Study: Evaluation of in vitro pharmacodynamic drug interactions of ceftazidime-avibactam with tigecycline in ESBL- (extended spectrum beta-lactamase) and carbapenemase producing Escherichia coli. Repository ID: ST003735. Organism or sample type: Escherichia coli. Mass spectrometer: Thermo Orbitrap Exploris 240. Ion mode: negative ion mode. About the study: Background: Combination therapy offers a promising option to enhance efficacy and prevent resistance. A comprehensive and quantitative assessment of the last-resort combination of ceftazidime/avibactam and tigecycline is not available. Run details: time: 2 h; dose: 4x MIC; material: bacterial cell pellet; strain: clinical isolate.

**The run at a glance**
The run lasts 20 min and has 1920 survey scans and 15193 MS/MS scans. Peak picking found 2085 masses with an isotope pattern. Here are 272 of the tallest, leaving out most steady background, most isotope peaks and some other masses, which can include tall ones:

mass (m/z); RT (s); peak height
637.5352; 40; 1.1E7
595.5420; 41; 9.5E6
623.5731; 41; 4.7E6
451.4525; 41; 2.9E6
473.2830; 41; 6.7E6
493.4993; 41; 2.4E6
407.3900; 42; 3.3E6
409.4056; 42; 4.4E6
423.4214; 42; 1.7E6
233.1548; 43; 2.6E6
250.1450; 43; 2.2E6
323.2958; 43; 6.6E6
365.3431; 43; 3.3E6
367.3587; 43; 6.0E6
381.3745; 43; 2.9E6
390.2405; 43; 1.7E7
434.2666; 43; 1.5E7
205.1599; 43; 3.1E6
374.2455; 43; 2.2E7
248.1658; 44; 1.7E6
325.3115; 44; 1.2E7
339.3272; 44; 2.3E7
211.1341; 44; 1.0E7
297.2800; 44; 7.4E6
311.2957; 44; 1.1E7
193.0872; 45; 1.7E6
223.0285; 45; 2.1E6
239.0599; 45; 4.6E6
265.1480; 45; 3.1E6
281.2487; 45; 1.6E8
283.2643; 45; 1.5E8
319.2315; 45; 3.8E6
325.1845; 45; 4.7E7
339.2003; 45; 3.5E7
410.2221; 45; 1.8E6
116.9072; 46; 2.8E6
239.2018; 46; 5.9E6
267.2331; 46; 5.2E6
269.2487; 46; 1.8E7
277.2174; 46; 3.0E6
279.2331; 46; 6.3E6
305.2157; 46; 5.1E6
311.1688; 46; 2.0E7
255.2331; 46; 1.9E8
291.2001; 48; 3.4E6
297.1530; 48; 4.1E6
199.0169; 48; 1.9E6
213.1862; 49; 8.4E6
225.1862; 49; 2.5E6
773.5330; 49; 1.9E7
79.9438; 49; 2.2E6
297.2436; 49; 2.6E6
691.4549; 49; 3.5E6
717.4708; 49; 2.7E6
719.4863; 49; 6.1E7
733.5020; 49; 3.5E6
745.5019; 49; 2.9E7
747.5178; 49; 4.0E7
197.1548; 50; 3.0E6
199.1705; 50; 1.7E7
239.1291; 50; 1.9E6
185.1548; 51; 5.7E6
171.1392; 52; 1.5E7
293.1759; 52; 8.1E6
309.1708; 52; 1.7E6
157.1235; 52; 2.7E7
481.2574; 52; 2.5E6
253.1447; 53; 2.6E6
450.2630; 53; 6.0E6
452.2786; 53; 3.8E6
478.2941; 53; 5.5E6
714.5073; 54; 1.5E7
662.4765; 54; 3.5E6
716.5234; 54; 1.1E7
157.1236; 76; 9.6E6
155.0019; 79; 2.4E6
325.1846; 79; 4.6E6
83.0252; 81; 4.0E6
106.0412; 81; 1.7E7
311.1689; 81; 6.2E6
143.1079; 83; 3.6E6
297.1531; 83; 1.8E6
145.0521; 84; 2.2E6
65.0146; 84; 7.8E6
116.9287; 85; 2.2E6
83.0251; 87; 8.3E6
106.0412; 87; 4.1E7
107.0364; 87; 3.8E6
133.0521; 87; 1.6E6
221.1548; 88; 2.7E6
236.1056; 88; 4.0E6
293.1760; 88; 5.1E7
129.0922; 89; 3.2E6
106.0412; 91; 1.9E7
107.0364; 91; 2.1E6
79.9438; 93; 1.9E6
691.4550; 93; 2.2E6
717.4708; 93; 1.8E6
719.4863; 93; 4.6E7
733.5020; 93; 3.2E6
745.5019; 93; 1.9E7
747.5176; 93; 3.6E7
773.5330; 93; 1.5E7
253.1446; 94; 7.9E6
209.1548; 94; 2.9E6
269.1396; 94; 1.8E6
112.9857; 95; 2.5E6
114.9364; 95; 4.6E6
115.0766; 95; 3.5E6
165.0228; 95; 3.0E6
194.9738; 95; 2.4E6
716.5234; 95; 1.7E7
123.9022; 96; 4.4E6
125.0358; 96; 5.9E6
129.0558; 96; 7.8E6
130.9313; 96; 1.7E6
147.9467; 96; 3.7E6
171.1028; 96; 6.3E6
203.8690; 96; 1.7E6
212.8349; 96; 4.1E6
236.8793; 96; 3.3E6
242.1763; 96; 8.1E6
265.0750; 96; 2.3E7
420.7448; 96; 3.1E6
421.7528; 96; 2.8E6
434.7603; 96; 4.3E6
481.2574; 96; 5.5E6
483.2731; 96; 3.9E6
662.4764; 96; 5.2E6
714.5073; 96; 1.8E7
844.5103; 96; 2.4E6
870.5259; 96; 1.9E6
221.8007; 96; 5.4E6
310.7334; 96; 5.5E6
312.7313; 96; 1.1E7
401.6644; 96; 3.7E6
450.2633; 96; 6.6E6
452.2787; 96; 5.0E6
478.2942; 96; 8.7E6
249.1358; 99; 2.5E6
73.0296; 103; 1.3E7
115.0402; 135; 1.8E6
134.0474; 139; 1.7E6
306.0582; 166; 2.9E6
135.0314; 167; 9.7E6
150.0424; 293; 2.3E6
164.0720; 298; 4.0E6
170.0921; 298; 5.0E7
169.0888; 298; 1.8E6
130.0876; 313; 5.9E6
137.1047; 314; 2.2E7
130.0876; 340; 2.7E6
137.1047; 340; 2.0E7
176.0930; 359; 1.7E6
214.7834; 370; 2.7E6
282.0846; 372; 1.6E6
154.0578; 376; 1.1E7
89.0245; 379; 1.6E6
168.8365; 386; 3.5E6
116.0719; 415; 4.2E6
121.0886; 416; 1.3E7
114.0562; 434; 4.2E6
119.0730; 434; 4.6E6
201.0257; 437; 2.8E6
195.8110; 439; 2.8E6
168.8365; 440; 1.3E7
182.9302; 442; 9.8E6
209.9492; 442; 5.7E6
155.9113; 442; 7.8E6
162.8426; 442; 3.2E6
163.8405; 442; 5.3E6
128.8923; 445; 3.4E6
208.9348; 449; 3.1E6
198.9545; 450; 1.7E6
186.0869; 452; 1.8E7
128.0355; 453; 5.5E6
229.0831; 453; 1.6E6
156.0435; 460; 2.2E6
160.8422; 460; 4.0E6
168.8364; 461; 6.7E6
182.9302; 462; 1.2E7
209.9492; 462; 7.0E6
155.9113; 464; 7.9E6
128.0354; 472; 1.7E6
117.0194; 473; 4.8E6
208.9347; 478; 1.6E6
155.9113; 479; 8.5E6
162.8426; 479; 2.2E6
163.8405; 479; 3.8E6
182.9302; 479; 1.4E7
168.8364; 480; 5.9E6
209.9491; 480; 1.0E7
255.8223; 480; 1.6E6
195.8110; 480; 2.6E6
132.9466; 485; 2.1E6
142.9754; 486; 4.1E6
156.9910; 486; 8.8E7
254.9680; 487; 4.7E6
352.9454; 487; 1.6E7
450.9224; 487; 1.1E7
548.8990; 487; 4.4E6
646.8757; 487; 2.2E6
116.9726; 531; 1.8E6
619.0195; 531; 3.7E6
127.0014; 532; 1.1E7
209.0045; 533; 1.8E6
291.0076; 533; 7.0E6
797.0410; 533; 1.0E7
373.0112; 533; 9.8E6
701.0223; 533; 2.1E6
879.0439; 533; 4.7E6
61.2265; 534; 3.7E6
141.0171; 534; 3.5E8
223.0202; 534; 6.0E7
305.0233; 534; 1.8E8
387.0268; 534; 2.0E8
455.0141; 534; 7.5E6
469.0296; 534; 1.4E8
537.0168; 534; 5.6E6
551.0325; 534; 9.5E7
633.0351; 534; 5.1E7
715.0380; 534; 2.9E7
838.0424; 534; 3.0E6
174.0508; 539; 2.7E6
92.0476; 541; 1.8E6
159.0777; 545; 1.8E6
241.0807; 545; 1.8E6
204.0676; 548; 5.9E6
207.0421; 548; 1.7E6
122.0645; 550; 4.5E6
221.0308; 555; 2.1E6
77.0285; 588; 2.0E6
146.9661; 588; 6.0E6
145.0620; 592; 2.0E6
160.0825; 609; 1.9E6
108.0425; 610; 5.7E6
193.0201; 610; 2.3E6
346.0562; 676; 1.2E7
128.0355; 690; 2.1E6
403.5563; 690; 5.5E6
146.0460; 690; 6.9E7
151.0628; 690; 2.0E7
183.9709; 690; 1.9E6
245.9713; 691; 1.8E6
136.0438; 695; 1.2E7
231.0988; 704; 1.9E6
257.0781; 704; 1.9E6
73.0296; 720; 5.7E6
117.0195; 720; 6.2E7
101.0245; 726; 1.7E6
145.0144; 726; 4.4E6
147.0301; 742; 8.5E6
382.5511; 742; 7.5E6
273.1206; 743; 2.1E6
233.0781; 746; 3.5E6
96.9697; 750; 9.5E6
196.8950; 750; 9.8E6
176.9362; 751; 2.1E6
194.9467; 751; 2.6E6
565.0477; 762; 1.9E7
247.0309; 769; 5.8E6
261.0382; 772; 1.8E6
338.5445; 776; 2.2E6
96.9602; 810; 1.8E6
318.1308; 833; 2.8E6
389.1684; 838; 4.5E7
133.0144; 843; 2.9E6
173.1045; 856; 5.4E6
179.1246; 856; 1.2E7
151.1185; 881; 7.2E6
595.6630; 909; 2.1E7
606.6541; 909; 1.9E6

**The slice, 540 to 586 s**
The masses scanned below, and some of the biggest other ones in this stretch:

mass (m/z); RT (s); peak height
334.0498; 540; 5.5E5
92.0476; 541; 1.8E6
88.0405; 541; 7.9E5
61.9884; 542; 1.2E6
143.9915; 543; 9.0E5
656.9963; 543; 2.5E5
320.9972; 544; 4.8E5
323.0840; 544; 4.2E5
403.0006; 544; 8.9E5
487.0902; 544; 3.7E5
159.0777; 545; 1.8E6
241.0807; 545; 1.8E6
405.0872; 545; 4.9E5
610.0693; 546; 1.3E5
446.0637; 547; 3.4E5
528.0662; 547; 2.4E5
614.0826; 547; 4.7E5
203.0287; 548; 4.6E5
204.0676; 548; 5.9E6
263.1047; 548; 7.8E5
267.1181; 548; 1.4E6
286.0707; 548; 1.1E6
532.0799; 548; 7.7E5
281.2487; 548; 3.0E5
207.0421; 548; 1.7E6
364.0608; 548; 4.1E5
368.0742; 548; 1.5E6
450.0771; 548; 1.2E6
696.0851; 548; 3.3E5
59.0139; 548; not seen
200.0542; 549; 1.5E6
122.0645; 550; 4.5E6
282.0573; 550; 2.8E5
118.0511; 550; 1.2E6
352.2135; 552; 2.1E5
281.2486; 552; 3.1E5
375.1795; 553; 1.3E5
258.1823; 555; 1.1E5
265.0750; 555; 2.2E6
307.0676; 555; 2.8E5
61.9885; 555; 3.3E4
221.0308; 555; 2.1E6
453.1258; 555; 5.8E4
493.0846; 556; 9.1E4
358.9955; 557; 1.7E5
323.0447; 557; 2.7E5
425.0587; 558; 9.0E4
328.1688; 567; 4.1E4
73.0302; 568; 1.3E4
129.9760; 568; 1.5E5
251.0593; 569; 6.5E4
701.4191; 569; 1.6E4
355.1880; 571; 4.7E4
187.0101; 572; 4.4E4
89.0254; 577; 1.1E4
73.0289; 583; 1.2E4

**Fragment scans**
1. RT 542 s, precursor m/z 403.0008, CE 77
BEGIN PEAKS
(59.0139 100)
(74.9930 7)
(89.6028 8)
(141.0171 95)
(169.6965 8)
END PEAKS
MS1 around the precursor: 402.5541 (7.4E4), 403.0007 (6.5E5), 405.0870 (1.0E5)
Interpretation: Reads as salt cluster ion (C10H15O10Na3K-). This scan alone may not settle the call.

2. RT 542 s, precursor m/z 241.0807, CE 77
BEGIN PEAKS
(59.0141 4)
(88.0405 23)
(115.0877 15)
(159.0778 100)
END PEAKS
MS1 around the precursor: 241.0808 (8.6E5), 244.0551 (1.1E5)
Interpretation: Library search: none. No formula scored well.

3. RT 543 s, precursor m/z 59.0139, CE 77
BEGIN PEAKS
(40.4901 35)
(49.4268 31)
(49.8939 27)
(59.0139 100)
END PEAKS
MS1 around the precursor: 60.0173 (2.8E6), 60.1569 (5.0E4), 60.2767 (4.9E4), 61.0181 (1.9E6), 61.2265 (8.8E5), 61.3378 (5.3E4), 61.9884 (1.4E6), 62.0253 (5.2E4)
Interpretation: The ion is C2H3O2-. This scan alone may not settle the call.

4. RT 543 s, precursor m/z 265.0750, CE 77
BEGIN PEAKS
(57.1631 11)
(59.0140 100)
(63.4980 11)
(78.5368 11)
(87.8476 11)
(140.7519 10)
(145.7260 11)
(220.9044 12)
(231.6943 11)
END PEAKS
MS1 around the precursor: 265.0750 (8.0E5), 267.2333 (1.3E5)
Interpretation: The ion is C10H17O6S-. This scan alone may not settle the call.
Peaks:
  m/z 59.0140 C2H3O2-

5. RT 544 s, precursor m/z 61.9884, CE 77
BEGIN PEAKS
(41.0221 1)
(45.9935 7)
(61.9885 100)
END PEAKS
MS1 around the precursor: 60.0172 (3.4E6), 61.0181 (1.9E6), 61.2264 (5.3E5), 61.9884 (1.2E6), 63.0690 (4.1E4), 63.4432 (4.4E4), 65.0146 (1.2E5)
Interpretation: The ion is NO3-. May be an in-source fragment.

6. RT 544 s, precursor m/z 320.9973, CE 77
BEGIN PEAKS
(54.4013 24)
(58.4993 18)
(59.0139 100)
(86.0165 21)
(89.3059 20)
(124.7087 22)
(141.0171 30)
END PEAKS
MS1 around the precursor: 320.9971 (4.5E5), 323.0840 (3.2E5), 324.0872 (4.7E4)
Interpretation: Reads as salt cluster ion (C8H12O8Na2K-). This scan alone may not settle the call.

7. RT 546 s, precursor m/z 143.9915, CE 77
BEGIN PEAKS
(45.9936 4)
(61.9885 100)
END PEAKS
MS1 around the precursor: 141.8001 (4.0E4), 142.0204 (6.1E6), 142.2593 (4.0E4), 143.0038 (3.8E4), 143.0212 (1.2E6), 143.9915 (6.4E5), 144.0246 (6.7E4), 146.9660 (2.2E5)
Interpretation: Reads as salt cluster ion (C2H3NO5Na-).

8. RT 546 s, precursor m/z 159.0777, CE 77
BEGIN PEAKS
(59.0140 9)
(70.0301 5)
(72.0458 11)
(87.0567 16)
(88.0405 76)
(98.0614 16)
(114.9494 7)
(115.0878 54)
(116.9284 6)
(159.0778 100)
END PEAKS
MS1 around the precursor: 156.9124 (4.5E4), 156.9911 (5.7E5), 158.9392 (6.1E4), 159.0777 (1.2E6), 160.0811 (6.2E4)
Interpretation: C6H12N2O3, seen as [M-H]-. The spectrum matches alanyl-L-alanine, C(=O)(NC(C)C(=O)O)C(C)N (MSI level 2). Class: Organic acids and derivatives > Carboxylic acids and derivatives.
Peaks:
  m/z 159.0778 C6H11N2O3- precursor
  m/z 115.0878 C5H11N2O- (loss of CO2)
  m/z 98.0614 C5H8NO- (loss of CH3NO2)
  m/z 88.0405 C3H6NO2- (loss of C3H5NO)
  m/z 87.0567 C3H7N2O- (loss of C3H4O2)
  m/z 72.0458 C3H6NO- (loss of C3H5NO2)
  m/z 70.0301 C3H4NO- (loss of C3H7NO2)

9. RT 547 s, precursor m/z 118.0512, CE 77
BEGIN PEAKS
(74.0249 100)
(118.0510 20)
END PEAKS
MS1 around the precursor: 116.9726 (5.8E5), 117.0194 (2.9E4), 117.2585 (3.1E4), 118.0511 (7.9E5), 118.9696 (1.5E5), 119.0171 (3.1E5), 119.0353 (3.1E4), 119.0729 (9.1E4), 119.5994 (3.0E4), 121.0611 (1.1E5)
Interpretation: Likely formula C4H9NO3 ([M-H]-, ion C4H8NO3-). This scan alone may not settle the call.
Chance of each structure for C4H9NO3 [M-H]-:
  threonine, CC(O)C(N)C(=O)O 0.32
  O-methylserine, COCC(N)C(=O)O 0.06
  2-hydroxy-N-(1-hydroxyethyl)acetamide, CC(O)NC(=O)CO 0.03
  something else 0.59
Peaks:
  m/z 118.0510 C4H8NO3- precursor
  m/z 74.0249 C2H4NO2- (loss of C2H4O)

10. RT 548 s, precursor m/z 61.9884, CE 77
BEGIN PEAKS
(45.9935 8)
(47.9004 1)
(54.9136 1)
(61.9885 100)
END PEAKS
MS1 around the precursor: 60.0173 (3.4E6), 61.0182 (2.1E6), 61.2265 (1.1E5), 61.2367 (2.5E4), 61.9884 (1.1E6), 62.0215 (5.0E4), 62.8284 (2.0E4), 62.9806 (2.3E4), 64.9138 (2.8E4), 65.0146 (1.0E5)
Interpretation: The ion is NO3-. May be an in-source fragment.

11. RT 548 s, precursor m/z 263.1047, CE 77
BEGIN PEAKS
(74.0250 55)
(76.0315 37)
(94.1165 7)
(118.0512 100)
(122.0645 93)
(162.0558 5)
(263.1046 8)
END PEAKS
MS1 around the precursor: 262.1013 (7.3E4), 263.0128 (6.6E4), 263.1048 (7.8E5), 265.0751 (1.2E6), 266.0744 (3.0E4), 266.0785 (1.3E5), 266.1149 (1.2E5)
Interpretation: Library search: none. No formula scored well.

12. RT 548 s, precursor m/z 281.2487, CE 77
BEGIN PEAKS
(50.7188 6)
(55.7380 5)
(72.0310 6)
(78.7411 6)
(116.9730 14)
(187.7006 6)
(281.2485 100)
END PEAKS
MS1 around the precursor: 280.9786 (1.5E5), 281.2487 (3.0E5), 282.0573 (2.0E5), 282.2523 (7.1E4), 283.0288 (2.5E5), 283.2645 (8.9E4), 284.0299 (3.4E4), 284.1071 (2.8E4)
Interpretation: The ion is C18H33O2-. This scan alone may not settle the call.

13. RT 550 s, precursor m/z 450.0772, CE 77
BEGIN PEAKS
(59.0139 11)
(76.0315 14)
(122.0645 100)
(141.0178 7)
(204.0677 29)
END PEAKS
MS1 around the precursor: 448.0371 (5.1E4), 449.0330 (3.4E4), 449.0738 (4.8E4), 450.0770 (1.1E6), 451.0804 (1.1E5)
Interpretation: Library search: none. Tentative formulas, best first: C25H15F3NO2S-, score 0.18.

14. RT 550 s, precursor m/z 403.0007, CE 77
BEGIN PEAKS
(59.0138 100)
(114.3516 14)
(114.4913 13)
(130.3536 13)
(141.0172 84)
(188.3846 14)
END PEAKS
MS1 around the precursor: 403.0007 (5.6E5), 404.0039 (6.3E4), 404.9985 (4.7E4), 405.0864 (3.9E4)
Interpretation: Reads as salt cluster ion (C8H15O12PNa3-).

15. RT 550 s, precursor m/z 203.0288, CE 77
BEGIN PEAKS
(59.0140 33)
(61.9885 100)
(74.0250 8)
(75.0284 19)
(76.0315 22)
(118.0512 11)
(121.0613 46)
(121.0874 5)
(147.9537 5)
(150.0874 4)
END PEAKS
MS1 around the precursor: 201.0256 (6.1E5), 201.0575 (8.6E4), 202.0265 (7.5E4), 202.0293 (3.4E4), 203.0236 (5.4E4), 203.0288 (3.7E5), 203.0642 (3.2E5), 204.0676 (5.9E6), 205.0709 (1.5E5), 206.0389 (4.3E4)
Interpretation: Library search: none. No formula scored well.

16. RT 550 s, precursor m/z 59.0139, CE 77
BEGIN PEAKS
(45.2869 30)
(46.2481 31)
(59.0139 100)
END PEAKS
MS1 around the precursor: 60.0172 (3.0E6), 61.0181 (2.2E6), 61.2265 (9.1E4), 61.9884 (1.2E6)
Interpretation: The ion is C2H3O2-. This scan alone may not settle the call.

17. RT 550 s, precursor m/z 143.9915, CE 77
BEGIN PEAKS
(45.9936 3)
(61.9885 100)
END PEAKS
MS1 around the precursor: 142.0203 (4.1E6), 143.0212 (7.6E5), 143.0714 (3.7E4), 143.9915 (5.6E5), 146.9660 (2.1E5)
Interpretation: Reads as salt cluster ion (C2H3NO5Na-). This scan alone may not settle the call.

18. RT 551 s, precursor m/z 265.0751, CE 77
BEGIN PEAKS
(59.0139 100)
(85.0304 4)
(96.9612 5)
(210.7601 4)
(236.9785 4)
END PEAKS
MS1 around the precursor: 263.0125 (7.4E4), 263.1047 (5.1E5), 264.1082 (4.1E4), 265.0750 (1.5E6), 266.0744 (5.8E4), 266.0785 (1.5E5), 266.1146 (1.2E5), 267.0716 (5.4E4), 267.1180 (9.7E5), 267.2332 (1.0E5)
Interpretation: Ion formula probably C10H17O6S-. This scan alone may not settle the call.
Peaks:
  m/z 96.9612 HO4S- (loss of C10H16O2)
  m/z 85.0304 C4H5O2- (loss of C6H12O4S)
  m/z 59.0139 C2H3O2-

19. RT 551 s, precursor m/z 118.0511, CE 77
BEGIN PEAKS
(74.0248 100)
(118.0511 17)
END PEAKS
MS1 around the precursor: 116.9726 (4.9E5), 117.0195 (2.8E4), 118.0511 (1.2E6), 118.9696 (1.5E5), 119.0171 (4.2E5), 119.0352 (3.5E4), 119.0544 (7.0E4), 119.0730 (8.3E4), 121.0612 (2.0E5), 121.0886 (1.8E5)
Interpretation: Likely formula C4H9NO3 ([M-H]-, ion C4H8NO3-). This scan alone may not settle the call.
Chance of each structure for C4H9NO3 [M-H]-:
  threonine, CC(O)C(N)C(=O)O 0.32
  O-methylserine, COCC(N)C(=O)O 0.05
  something else 0.63
Peaks:
  m/z 118.0511 C4H8NO3- precursor
  m/z 74.0248 C2H4NO2- (loss of C2H4O)

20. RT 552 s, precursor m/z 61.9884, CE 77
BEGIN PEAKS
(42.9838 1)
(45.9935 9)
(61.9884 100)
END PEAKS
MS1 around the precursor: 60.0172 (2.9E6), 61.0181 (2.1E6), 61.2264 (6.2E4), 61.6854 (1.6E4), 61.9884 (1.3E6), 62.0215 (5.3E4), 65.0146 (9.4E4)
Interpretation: The ion is NO3-. May be an in-source fragment.

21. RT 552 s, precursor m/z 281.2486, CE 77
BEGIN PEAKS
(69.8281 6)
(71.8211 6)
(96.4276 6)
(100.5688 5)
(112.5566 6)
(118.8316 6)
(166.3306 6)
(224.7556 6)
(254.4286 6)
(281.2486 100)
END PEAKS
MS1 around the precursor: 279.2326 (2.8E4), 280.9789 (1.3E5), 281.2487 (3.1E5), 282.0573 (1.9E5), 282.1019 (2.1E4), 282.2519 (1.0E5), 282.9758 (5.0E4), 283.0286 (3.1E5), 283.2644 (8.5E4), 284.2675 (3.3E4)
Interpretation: The ion is C18H33O2-. This scan alone may not settle the call.

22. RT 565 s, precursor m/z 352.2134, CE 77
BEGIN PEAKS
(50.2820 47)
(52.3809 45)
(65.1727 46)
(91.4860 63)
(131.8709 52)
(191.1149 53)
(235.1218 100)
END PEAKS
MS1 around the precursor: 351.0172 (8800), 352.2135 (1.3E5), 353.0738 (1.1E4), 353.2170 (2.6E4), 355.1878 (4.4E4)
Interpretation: Ion formula probably C19H30NO5-. Some main peaks are unassigned, so the spectrum may be mixed.

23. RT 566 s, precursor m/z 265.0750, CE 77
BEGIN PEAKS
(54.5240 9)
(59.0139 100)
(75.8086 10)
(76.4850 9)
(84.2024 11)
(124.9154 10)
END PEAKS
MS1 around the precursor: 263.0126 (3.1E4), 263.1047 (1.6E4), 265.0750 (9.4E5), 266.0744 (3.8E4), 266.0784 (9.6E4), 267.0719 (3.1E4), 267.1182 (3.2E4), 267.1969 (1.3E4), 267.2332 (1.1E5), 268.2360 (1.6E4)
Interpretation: Ion formula probably C10H17O6S-. This scan alone may not settle the call.
Peaks:
  m/z 59.0139 C2H3O2-

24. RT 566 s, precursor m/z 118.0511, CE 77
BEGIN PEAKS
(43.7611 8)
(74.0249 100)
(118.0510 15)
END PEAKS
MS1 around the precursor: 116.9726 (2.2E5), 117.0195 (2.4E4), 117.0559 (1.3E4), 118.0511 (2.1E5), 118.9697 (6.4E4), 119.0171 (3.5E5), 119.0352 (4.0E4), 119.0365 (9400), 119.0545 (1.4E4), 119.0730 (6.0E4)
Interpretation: Likely formula C4H9NO3 ([M-H]-, ion C4H8NO3-). This scan alone may not settle the call.
Chance of each structure for C4H9NO3 [M-H]-:
  threonine, CC(O)C(N)C(=O)O 0.32
  O-methylserine, COCC(N)C(=O)O 0.04
  something else 0.64
Peaks:
  m/z 118.0510 C4H8NO3- precursor
  m/z 74.0249 C2H4NO2- (loss of C2H4O)

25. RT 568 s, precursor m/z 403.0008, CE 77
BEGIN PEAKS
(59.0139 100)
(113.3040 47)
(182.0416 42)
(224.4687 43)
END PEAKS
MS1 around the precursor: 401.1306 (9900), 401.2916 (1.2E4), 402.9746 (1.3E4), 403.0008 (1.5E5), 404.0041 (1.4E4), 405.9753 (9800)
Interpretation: Reads as salt cluster ion (C10H15O10Na3K-). This scan alone may not settle the call.

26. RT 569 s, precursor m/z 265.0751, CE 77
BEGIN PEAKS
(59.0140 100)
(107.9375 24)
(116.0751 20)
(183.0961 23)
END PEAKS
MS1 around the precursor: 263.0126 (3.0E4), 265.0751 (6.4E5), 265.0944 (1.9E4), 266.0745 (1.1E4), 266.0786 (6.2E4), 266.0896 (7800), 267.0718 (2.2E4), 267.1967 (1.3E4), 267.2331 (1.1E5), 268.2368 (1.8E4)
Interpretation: Ion formula probably C10H17O6S-. This scan alone may not settle the call.
Peaks:
  m/z 59.0140 C2H3O2-

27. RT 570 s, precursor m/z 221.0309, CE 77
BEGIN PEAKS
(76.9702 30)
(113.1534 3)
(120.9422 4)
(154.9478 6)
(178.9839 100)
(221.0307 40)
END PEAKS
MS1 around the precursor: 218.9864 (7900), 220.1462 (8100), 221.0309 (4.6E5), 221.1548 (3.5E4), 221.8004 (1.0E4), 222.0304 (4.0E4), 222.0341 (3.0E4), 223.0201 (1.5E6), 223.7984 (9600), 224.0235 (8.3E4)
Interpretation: Reads as inorganic or metal-containing ion.

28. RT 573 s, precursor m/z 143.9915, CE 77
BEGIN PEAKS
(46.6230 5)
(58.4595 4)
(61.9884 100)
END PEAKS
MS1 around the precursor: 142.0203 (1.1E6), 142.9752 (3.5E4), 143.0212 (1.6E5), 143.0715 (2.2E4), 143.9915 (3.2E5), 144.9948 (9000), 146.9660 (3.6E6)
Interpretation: Reads as salt cluster ion (C2H3NO5Na-). This scan alone may not settle the call.

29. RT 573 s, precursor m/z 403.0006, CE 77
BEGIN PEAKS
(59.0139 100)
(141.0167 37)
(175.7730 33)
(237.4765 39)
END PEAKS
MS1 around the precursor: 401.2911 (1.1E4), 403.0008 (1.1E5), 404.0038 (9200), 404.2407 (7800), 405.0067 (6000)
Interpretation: Reads as salt cluster ion (C8H15O12PNa3-).

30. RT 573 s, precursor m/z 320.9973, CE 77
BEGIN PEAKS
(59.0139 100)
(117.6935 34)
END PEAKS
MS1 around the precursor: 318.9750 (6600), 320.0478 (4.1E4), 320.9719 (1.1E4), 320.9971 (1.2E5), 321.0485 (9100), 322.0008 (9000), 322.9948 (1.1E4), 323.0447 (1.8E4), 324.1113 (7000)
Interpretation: Reads as salt cluster ion (C8H12O8Na2K-). This scan alone may not settle the call.

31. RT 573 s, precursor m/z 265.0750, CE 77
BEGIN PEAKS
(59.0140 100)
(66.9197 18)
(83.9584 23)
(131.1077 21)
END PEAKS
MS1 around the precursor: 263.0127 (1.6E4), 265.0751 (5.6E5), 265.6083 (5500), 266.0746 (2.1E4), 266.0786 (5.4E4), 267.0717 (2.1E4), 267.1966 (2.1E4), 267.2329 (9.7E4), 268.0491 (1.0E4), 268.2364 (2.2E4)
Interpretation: Ion formula probably C10H17O6S-. This scan alone may not settle the call.
Peaks:
  m/z 131.1077 C7H15O2- (loss of C3H2O4S)
  m/z 59.0140 C2H3O2-

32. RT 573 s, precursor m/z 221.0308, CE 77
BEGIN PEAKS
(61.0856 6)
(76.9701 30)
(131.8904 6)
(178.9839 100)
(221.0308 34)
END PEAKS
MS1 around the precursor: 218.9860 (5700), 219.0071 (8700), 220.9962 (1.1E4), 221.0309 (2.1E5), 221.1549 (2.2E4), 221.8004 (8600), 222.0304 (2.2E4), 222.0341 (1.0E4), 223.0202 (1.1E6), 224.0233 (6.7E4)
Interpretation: Reads as inorganic or metal-containing ion.

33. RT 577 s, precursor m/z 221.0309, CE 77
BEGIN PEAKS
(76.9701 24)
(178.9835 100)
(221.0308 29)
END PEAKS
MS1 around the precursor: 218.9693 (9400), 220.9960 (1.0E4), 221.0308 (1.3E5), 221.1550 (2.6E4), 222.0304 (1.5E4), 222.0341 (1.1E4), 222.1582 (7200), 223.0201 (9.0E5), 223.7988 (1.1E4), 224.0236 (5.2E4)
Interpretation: Reads as inorganic or metal-containing ion.

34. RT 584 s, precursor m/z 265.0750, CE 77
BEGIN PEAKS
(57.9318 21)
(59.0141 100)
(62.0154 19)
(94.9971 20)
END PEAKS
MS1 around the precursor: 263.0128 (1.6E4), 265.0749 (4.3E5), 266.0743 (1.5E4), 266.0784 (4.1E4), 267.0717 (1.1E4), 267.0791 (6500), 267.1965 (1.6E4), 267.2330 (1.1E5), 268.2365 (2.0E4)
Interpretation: Ion formula probably C10H17O6S-. This scan alone may not settle the call.
Peaks:
  m/z 94.9971 C5H3S-
  m/z 59.0141 C2H3O2-

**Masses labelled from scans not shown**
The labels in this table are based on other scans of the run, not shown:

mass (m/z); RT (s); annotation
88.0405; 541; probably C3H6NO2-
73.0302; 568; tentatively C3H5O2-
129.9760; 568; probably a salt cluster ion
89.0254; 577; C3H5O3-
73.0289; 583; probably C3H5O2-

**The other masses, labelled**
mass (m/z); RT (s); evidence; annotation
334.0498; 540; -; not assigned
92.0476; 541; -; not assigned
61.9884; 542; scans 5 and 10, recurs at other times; probably NO3- (perhaps background, or a peak's tail)
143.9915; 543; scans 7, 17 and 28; probably a salt cluster ion
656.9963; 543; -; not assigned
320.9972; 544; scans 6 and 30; probably a salt cluster ion
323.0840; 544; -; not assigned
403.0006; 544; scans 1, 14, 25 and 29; probably a salt cluster ion
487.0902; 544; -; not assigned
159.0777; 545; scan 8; putatively alanyl-L-alanine, C6H12N2O3 [M-H]-
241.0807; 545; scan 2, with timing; probably [M-H+CH3COONa]- of the molecule that gives 159.0777 (putatively alanyl-L-alanine)
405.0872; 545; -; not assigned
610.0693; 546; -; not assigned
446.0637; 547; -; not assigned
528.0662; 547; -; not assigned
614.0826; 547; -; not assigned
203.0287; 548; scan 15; not assigned
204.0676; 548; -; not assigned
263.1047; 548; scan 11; not assigned
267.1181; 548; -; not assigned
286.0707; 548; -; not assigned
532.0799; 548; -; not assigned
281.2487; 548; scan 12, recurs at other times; probably C18H33O2- (perhaps background, or a peak's tail)
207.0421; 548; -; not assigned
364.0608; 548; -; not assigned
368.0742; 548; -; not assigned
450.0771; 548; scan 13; not assigned
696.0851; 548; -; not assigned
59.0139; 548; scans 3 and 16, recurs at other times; probably C2H3O2- (not in the survey scan, so doubtful) (perhaps background, or a peak's tail)
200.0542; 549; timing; probably [M-H+CH3COONa]- of the molecule that gives 118.0511 (C4H9NO3)
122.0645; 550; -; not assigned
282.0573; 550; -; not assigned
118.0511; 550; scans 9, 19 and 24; probably C4H9NO3 [M-H]-
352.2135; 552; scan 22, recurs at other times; tentatively C19H30NO5- (the spectrum may be mixed) (perhaps background, or a peak's tail)
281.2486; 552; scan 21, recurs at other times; probably C18H33O2- (perhaps background, or a peak's tail)
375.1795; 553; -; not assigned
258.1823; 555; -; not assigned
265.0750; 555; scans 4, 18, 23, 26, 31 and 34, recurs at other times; probably C10H17O6S- (perhaps background, or a peak's tail)
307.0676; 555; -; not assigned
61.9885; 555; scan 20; probably NO3-
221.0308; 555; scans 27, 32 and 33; probably an inorganic or metal-containing ion
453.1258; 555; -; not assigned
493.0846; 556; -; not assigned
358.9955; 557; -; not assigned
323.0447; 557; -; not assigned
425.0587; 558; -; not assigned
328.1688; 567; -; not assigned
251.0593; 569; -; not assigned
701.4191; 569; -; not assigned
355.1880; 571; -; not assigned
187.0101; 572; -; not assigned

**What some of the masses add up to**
- At 545 s, 2 masses probably come from one molecule, putatively alanyl-L-alanine (C6H12N2O3): 159.0777 [M-H]- and 241.0807 [M-H+CH3COONa]-.
- At 550 s, 2 masses probably come from one molecule, C4H9NO3: 118.0511 [M-H]- and 200.0542 [M-H+CH3COONa]-.